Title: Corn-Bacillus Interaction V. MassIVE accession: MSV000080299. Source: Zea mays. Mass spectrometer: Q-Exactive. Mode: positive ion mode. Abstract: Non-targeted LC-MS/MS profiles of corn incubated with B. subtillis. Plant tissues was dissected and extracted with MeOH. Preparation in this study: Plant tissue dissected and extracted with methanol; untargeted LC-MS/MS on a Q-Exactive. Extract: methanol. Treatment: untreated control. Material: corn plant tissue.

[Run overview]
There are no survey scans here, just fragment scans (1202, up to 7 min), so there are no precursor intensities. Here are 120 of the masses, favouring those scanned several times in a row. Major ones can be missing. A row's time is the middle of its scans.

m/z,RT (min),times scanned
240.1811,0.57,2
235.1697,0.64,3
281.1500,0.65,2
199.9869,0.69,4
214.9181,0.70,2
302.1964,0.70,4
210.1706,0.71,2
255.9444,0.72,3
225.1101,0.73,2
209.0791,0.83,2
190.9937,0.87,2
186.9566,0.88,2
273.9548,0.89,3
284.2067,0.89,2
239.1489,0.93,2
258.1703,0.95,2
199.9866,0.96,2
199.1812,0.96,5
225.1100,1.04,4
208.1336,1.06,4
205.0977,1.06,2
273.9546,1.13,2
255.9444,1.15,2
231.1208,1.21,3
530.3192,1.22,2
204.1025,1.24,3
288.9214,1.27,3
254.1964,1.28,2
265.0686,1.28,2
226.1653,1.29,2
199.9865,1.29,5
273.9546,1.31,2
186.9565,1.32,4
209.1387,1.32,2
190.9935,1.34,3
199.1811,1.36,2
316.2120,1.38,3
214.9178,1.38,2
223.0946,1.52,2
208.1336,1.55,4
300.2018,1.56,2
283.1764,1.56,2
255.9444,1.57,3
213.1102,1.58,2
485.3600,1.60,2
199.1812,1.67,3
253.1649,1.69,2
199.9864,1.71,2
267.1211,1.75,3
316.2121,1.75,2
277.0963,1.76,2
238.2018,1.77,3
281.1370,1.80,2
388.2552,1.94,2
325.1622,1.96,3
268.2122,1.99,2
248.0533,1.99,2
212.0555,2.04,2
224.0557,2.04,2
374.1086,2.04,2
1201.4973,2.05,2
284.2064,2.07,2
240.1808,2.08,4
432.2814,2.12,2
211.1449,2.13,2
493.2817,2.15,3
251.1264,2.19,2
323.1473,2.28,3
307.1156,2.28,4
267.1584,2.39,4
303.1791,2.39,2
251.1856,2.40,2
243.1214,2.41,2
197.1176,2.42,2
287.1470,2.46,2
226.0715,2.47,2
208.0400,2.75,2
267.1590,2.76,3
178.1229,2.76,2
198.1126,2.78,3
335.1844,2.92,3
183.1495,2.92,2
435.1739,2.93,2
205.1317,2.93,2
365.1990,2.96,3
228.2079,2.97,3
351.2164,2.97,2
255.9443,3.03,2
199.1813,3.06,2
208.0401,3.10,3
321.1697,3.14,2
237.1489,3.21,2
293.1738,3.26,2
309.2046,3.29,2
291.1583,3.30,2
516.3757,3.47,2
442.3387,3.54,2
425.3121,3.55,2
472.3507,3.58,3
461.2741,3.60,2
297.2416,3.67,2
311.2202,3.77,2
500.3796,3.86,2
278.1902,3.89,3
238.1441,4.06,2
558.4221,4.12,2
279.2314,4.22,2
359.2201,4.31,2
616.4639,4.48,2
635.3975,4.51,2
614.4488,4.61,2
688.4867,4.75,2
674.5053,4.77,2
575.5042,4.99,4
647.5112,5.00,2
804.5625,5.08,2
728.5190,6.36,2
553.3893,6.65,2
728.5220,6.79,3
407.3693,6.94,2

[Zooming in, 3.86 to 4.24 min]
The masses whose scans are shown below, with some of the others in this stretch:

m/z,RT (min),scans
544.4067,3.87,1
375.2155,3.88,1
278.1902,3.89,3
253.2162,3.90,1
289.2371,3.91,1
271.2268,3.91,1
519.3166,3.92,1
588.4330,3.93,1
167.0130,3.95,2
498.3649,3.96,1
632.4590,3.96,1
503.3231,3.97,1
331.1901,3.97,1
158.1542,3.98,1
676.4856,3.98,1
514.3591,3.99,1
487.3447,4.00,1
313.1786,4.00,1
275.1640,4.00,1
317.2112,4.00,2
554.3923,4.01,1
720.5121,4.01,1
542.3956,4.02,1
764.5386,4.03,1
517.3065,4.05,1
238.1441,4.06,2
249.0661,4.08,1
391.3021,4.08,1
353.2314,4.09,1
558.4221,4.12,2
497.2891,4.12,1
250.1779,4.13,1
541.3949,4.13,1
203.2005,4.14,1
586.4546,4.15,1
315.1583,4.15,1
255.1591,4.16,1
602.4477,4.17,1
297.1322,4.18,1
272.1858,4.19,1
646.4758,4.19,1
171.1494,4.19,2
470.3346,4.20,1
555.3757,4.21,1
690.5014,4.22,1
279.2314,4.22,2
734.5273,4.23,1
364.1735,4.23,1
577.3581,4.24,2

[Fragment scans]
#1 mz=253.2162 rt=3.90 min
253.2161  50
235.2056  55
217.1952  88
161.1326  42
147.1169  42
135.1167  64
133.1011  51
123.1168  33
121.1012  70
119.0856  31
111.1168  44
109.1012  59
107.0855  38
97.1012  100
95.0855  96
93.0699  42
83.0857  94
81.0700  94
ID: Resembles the [M+H]+ spectrum of FA 18:2 (m/z 281.2475); the precursor differs by -C2H4. Likely C16H28O2, observed as [M+H]+. Reads as C2H4 fewer (chain two carbons shorter). The link is tentative.
Peak assignments:
- 81.0700 C6H9+ (loss of C10H20O2)
- 83.0857 C6H11+ (loss of C10H18O2)
- 93.0699 C7H9+ (loss of C9H20O2)
- 95.0855 C7H11+ (loss of C9H18O2)
- 97.1012 C7H13+ (loss of C9H16O2)
- 107.0855 C8H11+ (loss of C8H18O2)
- 109.1012 C8H13+ (loss of C8H16O2)
- 111.1168 C8H15+ (loss of C8H14O2)
- 119.0856 C9H11+
- 121.1012 C9H13+ (loss of C7H16O2)
- 123.1168 C9H15+ (loss of C7H14O2)
- 133.1011 C10H13+
- 135.1167 C10H15+ (loss of C6H14O2)
- 217.1952 C16H25+ (loss of 2 H2O)
- 235.2056 C16H27O+ (loss of H2O)
- 253.2161 C16H29O2+ precursor

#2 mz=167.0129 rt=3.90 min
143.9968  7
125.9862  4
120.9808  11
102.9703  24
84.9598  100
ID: Likely calcium adduct ion: CaC5H7N2O2+. (p = 0.89)

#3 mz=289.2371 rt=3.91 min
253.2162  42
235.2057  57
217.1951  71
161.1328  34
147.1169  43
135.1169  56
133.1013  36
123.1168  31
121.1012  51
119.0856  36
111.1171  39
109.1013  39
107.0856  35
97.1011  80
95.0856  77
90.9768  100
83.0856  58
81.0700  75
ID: C16H33O4+; most likely C16H32O4 as [M+H]+. No structure assigned. (p = 0.99).
Peak assignments:
- 81.0700 C6H9+
- 83.0856 C6H11+
- 95.0856 C7H11+
- 97.1011 C7H13+ (loss of C9H20O4)
- 107.0856 C8H11+
- 109.1013 C8H13+
- 111.1171 C8H15+ (loss of C8H18O4)
- 119.0856 C9H11+
- 121.1012 C9H13+
- 123.1168 C9H15+
- 133.1013 C10H13+
- 135.1169 C10H15+
- 147.1169 C11H15+
- 217.1951 C16H25+
- 235.2057 C16H27O+ (loss of 3 H2O)
- 253.2162 C16H29O2+ (loss of 2 H2O)

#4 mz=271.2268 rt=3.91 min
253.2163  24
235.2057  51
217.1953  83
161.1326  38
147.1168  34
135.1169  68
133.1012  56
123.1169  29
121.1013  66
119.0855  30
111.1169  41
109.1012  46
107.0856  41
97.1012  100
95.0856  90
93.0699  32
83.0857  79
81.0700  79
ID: Comes out with scan 3, and the two masses fit one molecule, C16H32O4, as [M+H]+ there and [M+H-H2O]+ here. The ion is then C16H31O3+.
Peak assignments:
- 81.0700 C6H9+ (loss of C10H22O3)
- 83.0857 C6H11+ (loss of C10H20O3)
- 93.0699 C7H9+
- 95.0856 C7H11+ (loss of C9H20O3)
- 97.1012 C7H13+ (loss of C9H18O3)
- 107.0856 C8H11+
- 109.1012 C8H13+ (loss of C8H18O3)
- 111.1169 C8H15+ (loss of C8H16O3)
- 119.0855 C9H11+
- 121.1013 C9H13+
- 123.1169 C9H15+ (loss of C7H16O3)
- 135.1169 C10H15+
- 147.1168 C11H15+
- 217.1953 C16H25+ (loss of 3 H2O)
- 235.2057 C16H27O+ (loss of 2 H2O)

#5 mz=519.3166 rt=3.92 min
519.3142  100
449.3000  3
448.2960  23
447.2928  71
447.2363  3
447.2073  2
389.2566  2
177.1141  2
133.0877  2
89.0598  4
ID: Tentatively CCCCCCCOCCOCCOCCOCCOCCOCCOCCOCCC(=O)O (C24H48O10, [M+Na]+). This scan alone may not settle the call. (p = 0.56).
Structure candidates for C24H48O10 [M+Na]+, most likely first:
- CCCCCCCOCCOCCOCCOCCOCCOCCOCCOCCC(=O)O (56%)
- CC(O)COC(C)COC(C)COC(C)COC(C)COC(C)COC(C)COCCC(=O)O (4%)
- not listed (40%)
Peak assignments:
- 89.0598 C4H9O2+
- 519.3142 C24H48NaO10+ precursor

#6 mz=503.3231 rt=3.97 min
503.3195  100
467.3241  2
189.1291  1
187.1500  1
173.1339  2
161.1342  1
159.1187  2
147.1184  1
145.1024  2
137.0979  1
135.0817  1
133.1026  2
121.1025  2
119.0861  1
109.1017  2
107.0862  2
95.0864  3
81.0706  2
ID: Best ion formula, uncertain: C24H48NaO9+. This ion alone may not settle the call.

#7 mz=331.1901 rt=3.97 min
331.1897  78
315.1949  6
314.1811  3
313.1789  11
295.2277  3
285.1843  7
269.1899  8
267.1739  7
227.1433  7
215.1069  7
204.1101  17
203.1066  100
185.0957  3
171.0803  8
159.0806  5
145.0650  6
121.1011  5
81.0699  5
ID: Tentatively 15-Hydroxy-7-oxodehydroabietic acid, CC(C)(O)c1ccc2c(c1)C(=O)CC1C(C)(C(=O)O)CCCC21C (C20H26O4, [M+H]+). (p = 0.61).
Structure candidates for C20H26O4 [M+H]+, most likely first:
- 15-Hydroxy-7-oxodehydroabietic acid, CC(C)(O)c1ccc2c(c1)C(=O)CC1C(C)(C(=O)O)CCCC21C (61%)
- not listed (39%)
Peak assignments:
- 81.0699 C6H9+
- 121.1011 C9H13+
- 145.0650 C10H9O+ (loss of C10H18O3)
- 159.0806 C11H11O+ (loss of C9H16O3)
- 171.0803 C12H11O+ (loss of C8H16O3)
- 203.1066 C13H15O2+ (loss of C7H12O2)
- 215.1069 C14H15O2+ (loss of C6H12O2)
- 227.1433 C16H19O+ (loss of C4H8O3)
- 267.1739 C19H23O+ (loss of CH2O2 + H2O)
- 269.1899 C19H25O+ (loss of CH2O3)
- 285.1843 C19H25O2+ (loss of CH2O2)
- 313.1789 C20H25O3+ (loss of H2O)
- 331.1897 C20H27O4+ precursor

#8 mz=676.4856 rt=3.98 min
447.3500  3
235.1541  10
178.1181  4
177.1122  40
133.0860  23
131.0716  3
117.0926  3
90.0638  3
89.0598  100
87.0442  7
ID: Tentatively CCCCCCCCOCCOCCOCCOCCOCCOCCOCCOCCOCCOCCOCCOCCO (C32H66O13, [M+NH4]+). (p = 0.69).
Structure candidates for C32H66O13 [M+NH4]+, most likely first:
- CCCCCCCCOCCOCCOCCOCCOCCOCCOCCOCCOCCOCCOCCOCCO (69%)
- not listed (31%)
Peak assignments:
- 87.0442 C4H7O2+
- 89.0598 C4H9O2+
- 133.0860 C6H13O3+
- 177.1122 C8H17O4+
- 235.1541 C11H23O5+

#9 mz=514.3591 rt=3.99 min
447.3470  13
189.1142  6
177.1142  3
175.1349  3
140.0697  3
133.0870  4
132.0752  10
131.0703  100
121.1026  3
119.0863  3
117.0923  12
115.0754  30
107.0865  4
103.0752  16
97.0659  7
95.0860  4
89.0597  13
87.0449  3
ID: Appears at about the same time as scan 5, and together they fit one molecule, C24H48O10, as [M+Na]+ there and [M+NH4]+ here. That would make the ion C24H52NO10+.
Structure candidates for C24H48O10 [M+NH4]+, most likely first:
- CC(O)COC(C)COC(C)COC(C)COC(C)COC(C)COC(C)COC(C)C(=O)O (in silico) (13%)
- CC(O)COC(C)COC(C)COC(C)COC(C)COC(C)COC(C)COCCC(=O)O (10%)
- CC(O)COC(C)COC(C)COC(C)C(=O)OC(C)COC(C)COC(C)COC(C)CO (4%)
- not listed (73%)
Peak assignments:
- 89.0597 C4H9O2+
- 103.0752 C5H11O2+
- 107.0865 C8H11+
- 115.0754 C6H11O2+
- 131.0703 C6H11O3+

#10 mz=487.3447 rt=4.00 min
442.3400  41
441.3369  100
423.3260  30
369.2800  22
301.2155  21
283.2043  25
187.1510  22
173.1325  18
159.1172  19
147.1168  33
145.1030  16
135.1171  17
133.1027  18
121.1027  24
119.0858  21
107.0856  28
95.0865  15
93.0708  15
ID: Precursor loses CH2O2 to 441.3369. Low-mass fragments fit 173.1325 C13H17+, 159.1172 C12H15+, 147.1168 C11H15+, 135.1171 C10H15+, 119.0858 C9H11+, 107.0856 C8H11+, 93.0708 C7H9+.

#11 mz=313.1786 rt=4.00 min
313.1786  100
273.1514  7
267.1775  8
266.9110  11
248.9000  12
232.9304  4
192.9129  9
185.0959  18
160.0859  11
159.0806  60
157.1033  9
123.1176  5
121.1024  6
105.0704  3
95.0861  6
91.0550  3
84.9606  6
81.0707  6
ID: Elutes with scan 7, and the two masses fit one molecule, C20H26O4, as [M+H]+ there and [M+H-H2O]+ here. That would make the ion C20H25O3+.
Peak assignments:
- 81.0707 C6H9+
- 91.0550 C7H7+
- 95.0861 C7H11+
- 105.0704 C8H9+
- 123.1176 C9H15+ (loss of C11H10O3)
- 159.0806 C11H11O+ (loss of C9H14O2)
- 185.0959 C13H13O+ (loss of C7H12O2)
- 313.1786 C20H25O3+ precursor

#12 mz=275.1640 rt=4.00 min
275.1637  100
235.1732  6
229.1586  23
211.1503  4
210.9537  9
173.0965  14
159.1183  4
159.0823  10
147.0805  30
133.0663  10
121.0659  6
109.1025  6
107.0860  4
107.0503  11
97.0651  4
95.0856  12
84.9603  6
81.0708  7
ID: Tentatively Podocarpic acid, CC1(C(=O)O)CCCC2(C)c3cc(O)ccc3CCC12 (C17H22O3, [M+H]+). This scan alone may not settle the call. (p = 0.56).
Structure candidates for C17H22O3 [M+H]+, most likely first:
- Podocarpic acid, CC1(C(=O)O)CCCC2(C)c3cc(O)ccc3CCC12 (56%)
- 13-Hydroxy-8,11,13-podocarpatrien-18-oic acid, CC1(C(=O)O)CCCC2(C)c3ccc(O)cc3CCC12 (14%)
- CC1C(C(=O)O)CCC2(C)c3ccc(O)cc3CCC12 (3%)
- not listed (27%)
Peak assignments:
- 81.0708 C6H9+ (loss of C11H14O3)
- 95.0856 C7H11+ (loss of C10H12O3)
- 97.0651 C6H9O+ (loss of C11H14O2)
- 107.0860 C8H11+ (loss of C9H12O3)
- 147.0805 C10H11O+ (loss of C7H12O2)
- 173.0965 C12H13O+ (loss of C5H10O2)
- 229.1586 C16H21O+ (loss of CH2O2)
- 275.1637 C17H23O3+ precursor

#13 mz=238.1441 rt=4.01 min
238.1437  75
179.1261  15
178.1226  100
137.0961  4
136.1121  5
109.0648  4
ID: C13H20NO3+; most likely C13H19NO3 as [M+H]+. No structure assigned. (p = 0.77).
Peak assignments:
- 136.1121 C9H14N+ (loss of C4H6O3)
- 178.1226 C11H16NO+ (loss of C2H4O2)
- 238.1437 C13H20NO3+ precursor

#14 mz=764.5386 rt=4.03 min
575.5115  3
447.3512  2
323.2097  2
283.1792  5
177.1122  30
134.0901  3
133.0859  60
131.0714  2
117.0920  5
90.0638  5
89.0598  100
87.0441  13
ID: Best ion formula, uncertain: C36H78NO15+. (p = 0.65).
Structure candidates for C36H74O15 [M+NH4]+, most likely first:
- CCCCCCCCOCCOCCOCCOCCOCCOCCOCCOCCOCCOCCOCCOCCOCCOCCO (43%)
- not listed (57%)
Peak assignments:
- 87.0441 C4H7O2+
- 89.0598 C4H9O2+
- 133.0859 C6H13O3+
- 177.1122 C8H17O4+

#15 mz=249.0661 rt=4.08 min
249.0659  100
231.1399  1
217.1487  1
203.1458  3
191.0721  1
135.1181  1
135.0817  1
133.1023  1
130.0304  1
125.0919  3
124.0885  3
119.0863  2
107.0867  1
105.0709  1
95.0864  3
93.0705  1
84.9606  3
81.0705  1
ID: Low-mass fragments fit 95.0864 C7H11+, 93.0705 C7H9+, 81.0705 C6H9+.

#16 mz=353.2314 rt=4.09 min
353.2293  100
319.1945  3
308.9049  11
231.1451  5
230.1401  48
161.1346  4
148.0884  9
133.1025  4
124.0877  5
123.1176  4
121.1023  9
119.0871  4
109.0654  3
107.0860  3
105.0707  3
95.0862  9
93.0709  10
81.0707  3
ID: Low-mass fragments fit 123.1176 C9H15+, 109.0654 C7H9O+, 107.0860 C8H11+, 105.0707 C8H9+, 95.0862 C7H11+, 93.0709 C7H9+, 81.0707 C6H9+.

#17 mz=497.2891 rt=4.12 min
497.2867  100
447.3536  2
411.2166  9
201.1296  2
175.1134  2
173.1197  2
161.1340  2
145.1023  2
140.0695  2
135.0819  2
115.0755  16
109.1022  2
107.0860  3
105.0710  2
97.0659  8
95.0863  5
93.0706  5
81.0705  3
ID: Best ion formula, uncertain: C30H41O6+. This scan alone may not settle the call. (p = 0.69).
Peak assignments:
- 81.0705 C6H9+
- 93.0706 C7H9+
- 95.0863 C7H11+
- 107.0860 C8H11+
- 115.0755 C6H11O2+
- 411.2166 C25H31O5+ (loss of C5H10O)
- 497.2867 C30H41O6+ precursor

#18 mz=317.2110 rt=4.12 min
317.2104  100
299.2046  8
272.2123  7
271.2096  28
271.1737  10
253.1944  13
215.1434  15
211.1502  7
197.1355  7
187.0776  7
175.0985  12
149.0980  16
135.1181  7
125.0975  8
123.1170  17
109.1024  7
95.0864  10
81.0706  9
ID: Ion formula C20H29O3+; adduct and structure open.

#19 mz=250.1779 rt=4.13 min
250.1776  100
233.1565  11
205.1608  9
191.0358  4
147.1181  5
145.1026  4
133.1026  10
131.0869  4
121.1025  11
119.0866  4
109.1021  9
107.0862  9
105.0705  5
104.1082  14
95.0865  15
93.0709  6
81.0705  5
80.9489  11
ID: Ion formula C13H25NNaO2+; adduct and structure open. This ion alone may not settle the call.

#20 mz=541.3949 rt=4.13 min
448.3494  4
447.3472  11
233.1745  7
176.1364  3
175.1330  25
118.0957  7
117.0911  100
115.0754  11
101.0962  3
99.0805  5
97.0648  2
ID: Tentatively PPG (9), CC(O)COC(C)COC(C)COC(C)COC(C)COC(C)COC(C)COC(C)COC(C)CO (C27H56O10, [M+H]+). (p = 0.67). Class: Organooxygen compounds.
Structure candidates for C27H56O10 [M+H]+, most likely first:
- PPG (9), CC(O)COC(C)COC(C)COC(C)COC(C)COC(C)COC(C)COC(C)COC(C)CO (67%)
- not listed (33%)
Peak assignments:
- 99.0805 C6H11O+
- 115.0754 C6H11O2+
- 117.0911 C6H13O2+
- 175.1330 C9H19O3+
- 233.1745 C12H25O4+

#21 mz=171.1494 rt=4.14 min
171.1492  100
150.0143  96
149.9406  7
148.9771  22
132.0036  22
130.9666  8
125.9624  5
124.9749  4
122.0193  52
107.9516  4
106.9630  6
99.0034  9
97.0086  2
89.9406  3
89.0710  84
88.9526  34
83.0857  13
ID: Best ion formula, uncertain: C9H19N2O+. May be an in-source fragment. Some main peaks are unassigned, so the spectrum may be mixed.

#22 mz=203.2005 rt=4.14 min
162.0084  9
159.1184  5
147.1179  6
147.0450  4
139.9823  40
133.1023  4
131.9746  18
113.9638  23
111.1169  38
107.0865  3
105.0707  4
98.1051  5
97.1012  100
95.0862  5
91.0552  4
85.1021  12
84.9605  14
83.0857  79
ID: C12H27O2+; most likely C12H26O2 as [M+H]+. No structure assigned. (p = 0.99).
Peak assignments:
- 83.0857 C6H11+
- 85.1021 C6H13+ (loss of C6H14O2)
- 95.0862 C7H11+
- 97.1012 C7H13+
- 111.1169 C8H15+

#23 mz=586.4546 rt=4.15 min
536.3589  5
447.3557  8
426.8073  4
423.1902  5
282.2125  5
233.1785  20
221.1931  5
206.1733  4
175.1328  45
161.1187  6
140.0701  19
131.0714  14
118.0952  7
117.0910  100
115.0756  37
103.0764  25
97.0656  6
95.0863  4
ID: Ion formula C29H64NO10+; adduct and structure open. (p = 0.94).
Peak assignments:
- 97.0656 C6H9O+
- 115.0756 C6H11O2+
- 117.0910 C6H13O2+
- 175.1328 C9H19O3+
- 233.1785 C15H23NO+•

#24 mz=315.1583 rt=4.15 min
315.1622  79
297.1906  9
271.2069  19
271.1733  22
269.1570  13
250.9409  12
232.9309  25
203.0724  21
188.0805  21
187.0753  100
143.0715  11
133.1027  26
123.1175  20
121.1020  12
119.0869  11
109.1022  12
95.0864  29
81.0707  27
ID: Low-mass fragments fit 123.1175 C9H15+, 121.1020 C9H13+, 95.0864 C7H11+, 81.0707 C6H9+.

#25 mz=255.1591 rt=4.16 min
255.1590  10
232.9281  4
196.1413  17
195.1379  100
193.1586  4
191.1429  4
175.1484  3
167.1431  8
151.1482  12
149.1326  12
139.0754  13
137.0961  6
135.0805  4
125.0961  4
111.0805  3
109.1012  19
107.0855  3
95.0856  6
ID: C14H23O4+; most likely C14H22O4 as [M+H]+. No structure assigned. (p = 0.90).
Peak assignments:
- 95.0856 C7H11+ (loss of C7H12O4)
- 109.1012 C8H13+ (loss of C6H10O4)
- 125.0961 C8H13O+ (loss of C6H10O3)
- 137.0961 C9H13O+ (loss of C5H10O3)
- 139.0754 C8H11O2+ (loss of C6H12O2)
- 149.1326 C11H17+ (loss of C3H6O4)
- 151.1482 C11H19+ (loss of C3H4O4)
- 167.1431 C11H19O+ (loss of C3H4O3)
- 193.1586 C13H21O+ (loss of CH2O3)
- 195.1379 C12H19O2+ (loss of C2H4O2)
- 255.1590 C14H23O4+ precursor

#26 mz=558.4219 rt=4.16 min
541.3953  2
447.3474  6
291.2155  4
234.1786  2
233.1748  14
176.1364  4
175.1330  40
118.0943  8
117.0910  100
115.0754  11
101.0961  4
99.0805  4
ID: Elutes with scan 20, and the two masses fit one molecule, C27H56O10, as [M+H]+ there and [M+NH4]+ here. Tentatively PPG (9), CC(O)COC(C)COC(C)COC(C)COC(C)COC(C)COC(C)COC(C)COC(C)CO (C27H56O10, [M+NH4]+). (p = 0.67). Class: Organooxygen compounds.
Structure candidates for C27H56O10 [M+NH4]+, most likely first:
- PPG (9), CC(O)COC(C)COC(C)COC(C)COC(C)COC(C)COC(C)COC(C)COC(C)CO (67%)
- not listed (33%)
Peak assignments:
- 99.0805 C6H11O+
- 101.0961 C6H13O+
- 115.0754 C6H11O2+
- 117.0910 C6H13O2+
- 175.1330 C9H19O3+
- 233.1748 C12H25O4+

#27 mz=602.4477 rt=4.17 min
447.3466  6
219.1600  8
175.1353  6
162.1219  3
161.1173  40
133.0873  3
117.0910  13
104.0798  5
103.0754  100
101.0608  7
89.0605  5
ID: C29H64NO11+; most likely C29H60O11 as [M+NH4]+. No structure assigned. (p = 0.97).
Structure candidates for C29H60O11 [M+NH4]+, most likely first:
- CC(O)COC(C)COC(C)COC(C)COC(C)COC(C)COC(C)COC(C)COC(C)COCCO (in silico) (12%)
- CCOCC(O)COC(C)COC(C)COC(C)COC(C)COC(C)COC(C)COC(C)COC(C)CO (5%)
- CC(CO)OCC(C)OCC(C)OCC(C)OCC(C)OCC(C)OCC(C)OCC(C)OCC(C)OCCO (in silico) (4%)
- not listed (79%)
Peak assignments:
- 89.0605 C4H9O2+
- 103.0754 C5H11O2+
- 117.0910 C6H13O2+
- 161.1173 C8H17O3+
- 219.1600 C11H23O4+

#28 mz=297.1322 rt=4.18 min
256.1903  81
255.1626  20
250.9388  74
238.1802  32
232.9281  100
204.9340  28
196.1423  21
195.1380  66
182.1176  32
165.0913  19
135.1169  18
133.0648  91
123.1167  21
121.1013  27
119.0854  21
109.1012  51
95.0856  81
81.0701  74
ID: Best ion formula, uncertain: C13H22NaO6+. This ion alone may not settle the call.

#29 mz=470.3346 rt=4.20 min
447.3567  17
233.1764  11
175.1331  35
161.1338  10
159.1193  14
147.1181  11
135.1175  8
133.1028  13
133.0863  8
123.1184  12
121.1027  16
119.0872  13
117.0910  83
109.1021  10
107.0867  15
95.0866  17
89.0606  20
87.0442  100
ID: Low-mass fragments fit 135.1175 C10H15+, 133.0863 C6H13O3+, 109.1021 C8H13+, 89.0606 C4H9O2+, 87.0442 C4H7O2+.

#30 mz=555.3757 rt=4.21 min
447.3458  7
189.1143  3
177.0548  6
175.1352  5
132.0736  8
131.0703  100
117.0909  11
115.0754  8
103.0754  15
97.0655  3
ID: C27H55O11+; most likely C27H54O11 as [M+H]+. No structure assigned. (p = 0.85).
Structure candidates for C27H54O11 [M+H]+, most likely first:
- CC(O)COC(C)COC(C)COC(C)COC(C)COC(C)COC(C)COC(C)COC(C)C(=O)O (in silico) (14%)
- CC(O)COC(C)COC(C)COC(C)C(=O)OC(C)COC(C)COC(C)COC(C)COC(C)CO (8%)
- CC(O)COC(C)COC(C)COC(C)COC(C)COC(C)COC(C)COC(C)COCCC(=O)O (7%)
- not listed (71%)
Peak assignments:
- 103.0754 C5H11O2+
- 115.0754 C6H11O2+
- 117.0909 C6H13O2+
- 131.0703 C6H11O3+
- 177.0548 C10H9O3+

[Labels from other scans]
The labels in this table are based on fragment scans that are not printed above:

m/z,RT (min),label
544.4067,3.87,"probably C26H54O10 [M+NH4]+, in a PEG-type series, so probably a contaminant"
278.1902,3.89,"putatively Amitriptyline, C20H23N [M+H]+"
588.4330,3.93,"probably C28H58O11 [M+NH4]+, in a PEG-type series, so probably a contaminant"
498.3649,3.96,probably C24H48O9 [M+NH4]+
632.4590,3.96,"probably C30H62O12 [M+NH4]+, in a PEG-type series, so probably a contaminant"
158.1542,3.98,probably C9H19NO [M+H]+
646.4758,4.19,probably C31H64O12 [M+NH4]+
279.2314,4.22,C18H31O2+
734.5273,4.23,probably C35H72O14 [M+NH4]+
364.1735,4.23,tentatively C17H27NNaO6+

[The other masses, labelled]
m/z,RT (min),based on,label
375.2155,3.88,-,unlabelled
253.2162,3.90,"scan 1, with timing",probably [M+H-2H2O]+ of the molecule that gives 289.2371 (C16H32O4)
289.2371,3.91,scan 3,probably C16H32O4 [M+H]+
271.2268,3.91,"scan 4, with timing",probably [M+H-H2O]+ of the molecule that gives 289.2371 (C16H32O4)
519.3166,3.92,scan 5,"tentatively CCCCCCCOCCOCCOCCOCCOCCOCCOCCOCCC(=O)O, C24H48O10 [M+Na]+, usually a lab contaminant"
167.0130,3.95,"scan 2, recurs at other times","probably a calcium adduct ion (perhaps background, or a peak's tail)"
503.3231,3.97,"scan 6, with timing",probably [M+Na]+ of the molecule that gives 498.3649 (C24H48O9)
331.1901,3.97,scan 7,"tentatively 15-Hydroxy-7-oxodehydroabietic acid, C20H26O4 [M+H]+"
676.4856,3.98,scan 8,"tentatively CCCCCCCCOCCOCCOCCOCCOCCOCCOCCOCCOCCOCCOCCOCCO, C32H66O13 [M+NH4]+, usually a lab contaminant"
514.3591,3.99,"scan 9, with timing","probably [M+NH4]+ of the molecule that gives 519.3166 (tentatively CCCCCCCOCCOCCOCCOCCOCCOCCOCCOCCC(=O)O), usually a lab contaminant"
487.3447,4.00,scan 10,unlabelled
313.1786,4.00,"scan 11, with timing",probably [M+H-H2O]+ of the molecule that gives 331.1901 (tentatively 15-Hydroxy-7-oxodehydroabietic acid)
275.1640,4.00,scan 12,"tentatively Podocarpic acid, C17H22O3 [M+H]+"
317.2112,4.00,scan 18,probably C20H29O3+
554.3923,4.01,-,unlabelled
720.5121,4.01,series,"probably an ethoxylated polymer, in a series with steps of C2H4O"
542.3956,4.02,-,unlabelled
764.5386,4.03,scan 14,"tentatively C36H78NO15+, in a PEG-type series, so probably a contaminant"
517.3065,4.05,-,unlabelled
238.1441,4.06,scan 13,probably C13H19NO3 [M+H]+
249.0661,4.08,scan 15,unlabelled
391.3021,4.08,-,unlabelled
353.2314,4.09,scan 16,unlabelled
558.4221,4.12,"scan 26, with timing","probably [M+NH4]+ of the molecule that gives 541.3949 (tentatively PPG (9)), usually a lab contaminant"
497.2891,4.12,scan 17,tentatively C30H41O6+
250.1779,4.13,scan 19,probably C13H25NNaO2+
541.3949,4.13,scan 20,"tentatively PPG (9), C27H56O10 [M+H]+, usually a lab contaminant"
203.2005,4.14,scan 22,probably C12H26O2 [M+H]+
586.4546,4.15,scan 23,C29H64NO10+
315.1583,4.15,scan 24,unlabelled
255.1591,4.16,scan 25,probably C14H22O4 [M+H]+
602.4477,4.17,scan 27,probably C29H60O11 [M+NH4]+
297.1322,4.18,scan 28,tentatively C13H22NaO6+
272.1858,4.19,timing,probably [M+NH4]+ of the molecule that gives 255.1591 (C14H22O4)
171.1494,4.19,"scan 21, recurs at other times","tentatively C9H19N2O+ (the spectrum may be mixed) (perhaps background, or a peak's tail)"
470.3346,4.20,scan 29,unlabelled
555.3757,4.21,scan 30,probably C27H54O11 [M+H]+
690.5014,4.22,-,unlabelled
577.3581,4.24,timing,probably [M+Na]+ of the molecule that gives 555.3757 (C27H54O11)

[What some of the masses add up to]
- At 3.91 min, 3 masses probably come from one molecule, C16H32O4: 289.2371 [M+H]+, 271.2268 [M+H-H2O]+ and 253.2162 [M+H-2H2O]+.
- At 3.92 min, 2 masses probably come from one molecule, tentatively CCCCCCCOCCOCCOCCOCCOCCOCCOCCOCCC(=O)O (C24H48O10), usually a lab contaminant: 519.3166 [M+Na]+ and 514.3591 [M+NH4]+.
- At 3.96 min, 2 masses probably come from one molecule, C24H48O9: 498.3649 [M+NH4]+ and 503.3231 [M+Na]+.
- At 3.97 min, 2 masses probably come from one molecule, tentatively 15-Hydroxy-7-oxodehydroabietic acid (C20H26O4): 331.1901 [M+H]+ and 313.1786 [M+H-H2O]+.
- At 4.13 min, 2 masses probably come from one molecule, tentatively PPG (9) (C27H56O10), usually a lab contaminant: 541.3949 [M+H]+ and 558.4221 [M+NH4]+.
- At 4.16 min, 2 masses probably come from one molecule, C14H22O4: 255.1591 [M+H]+ and 272.1858 [M+NH4]+.
- At 4.21 min, 2 masses probably come from one molecule, C27H54O11: 555.3757 [M+H]+ and 577.3581 [M+Na]+.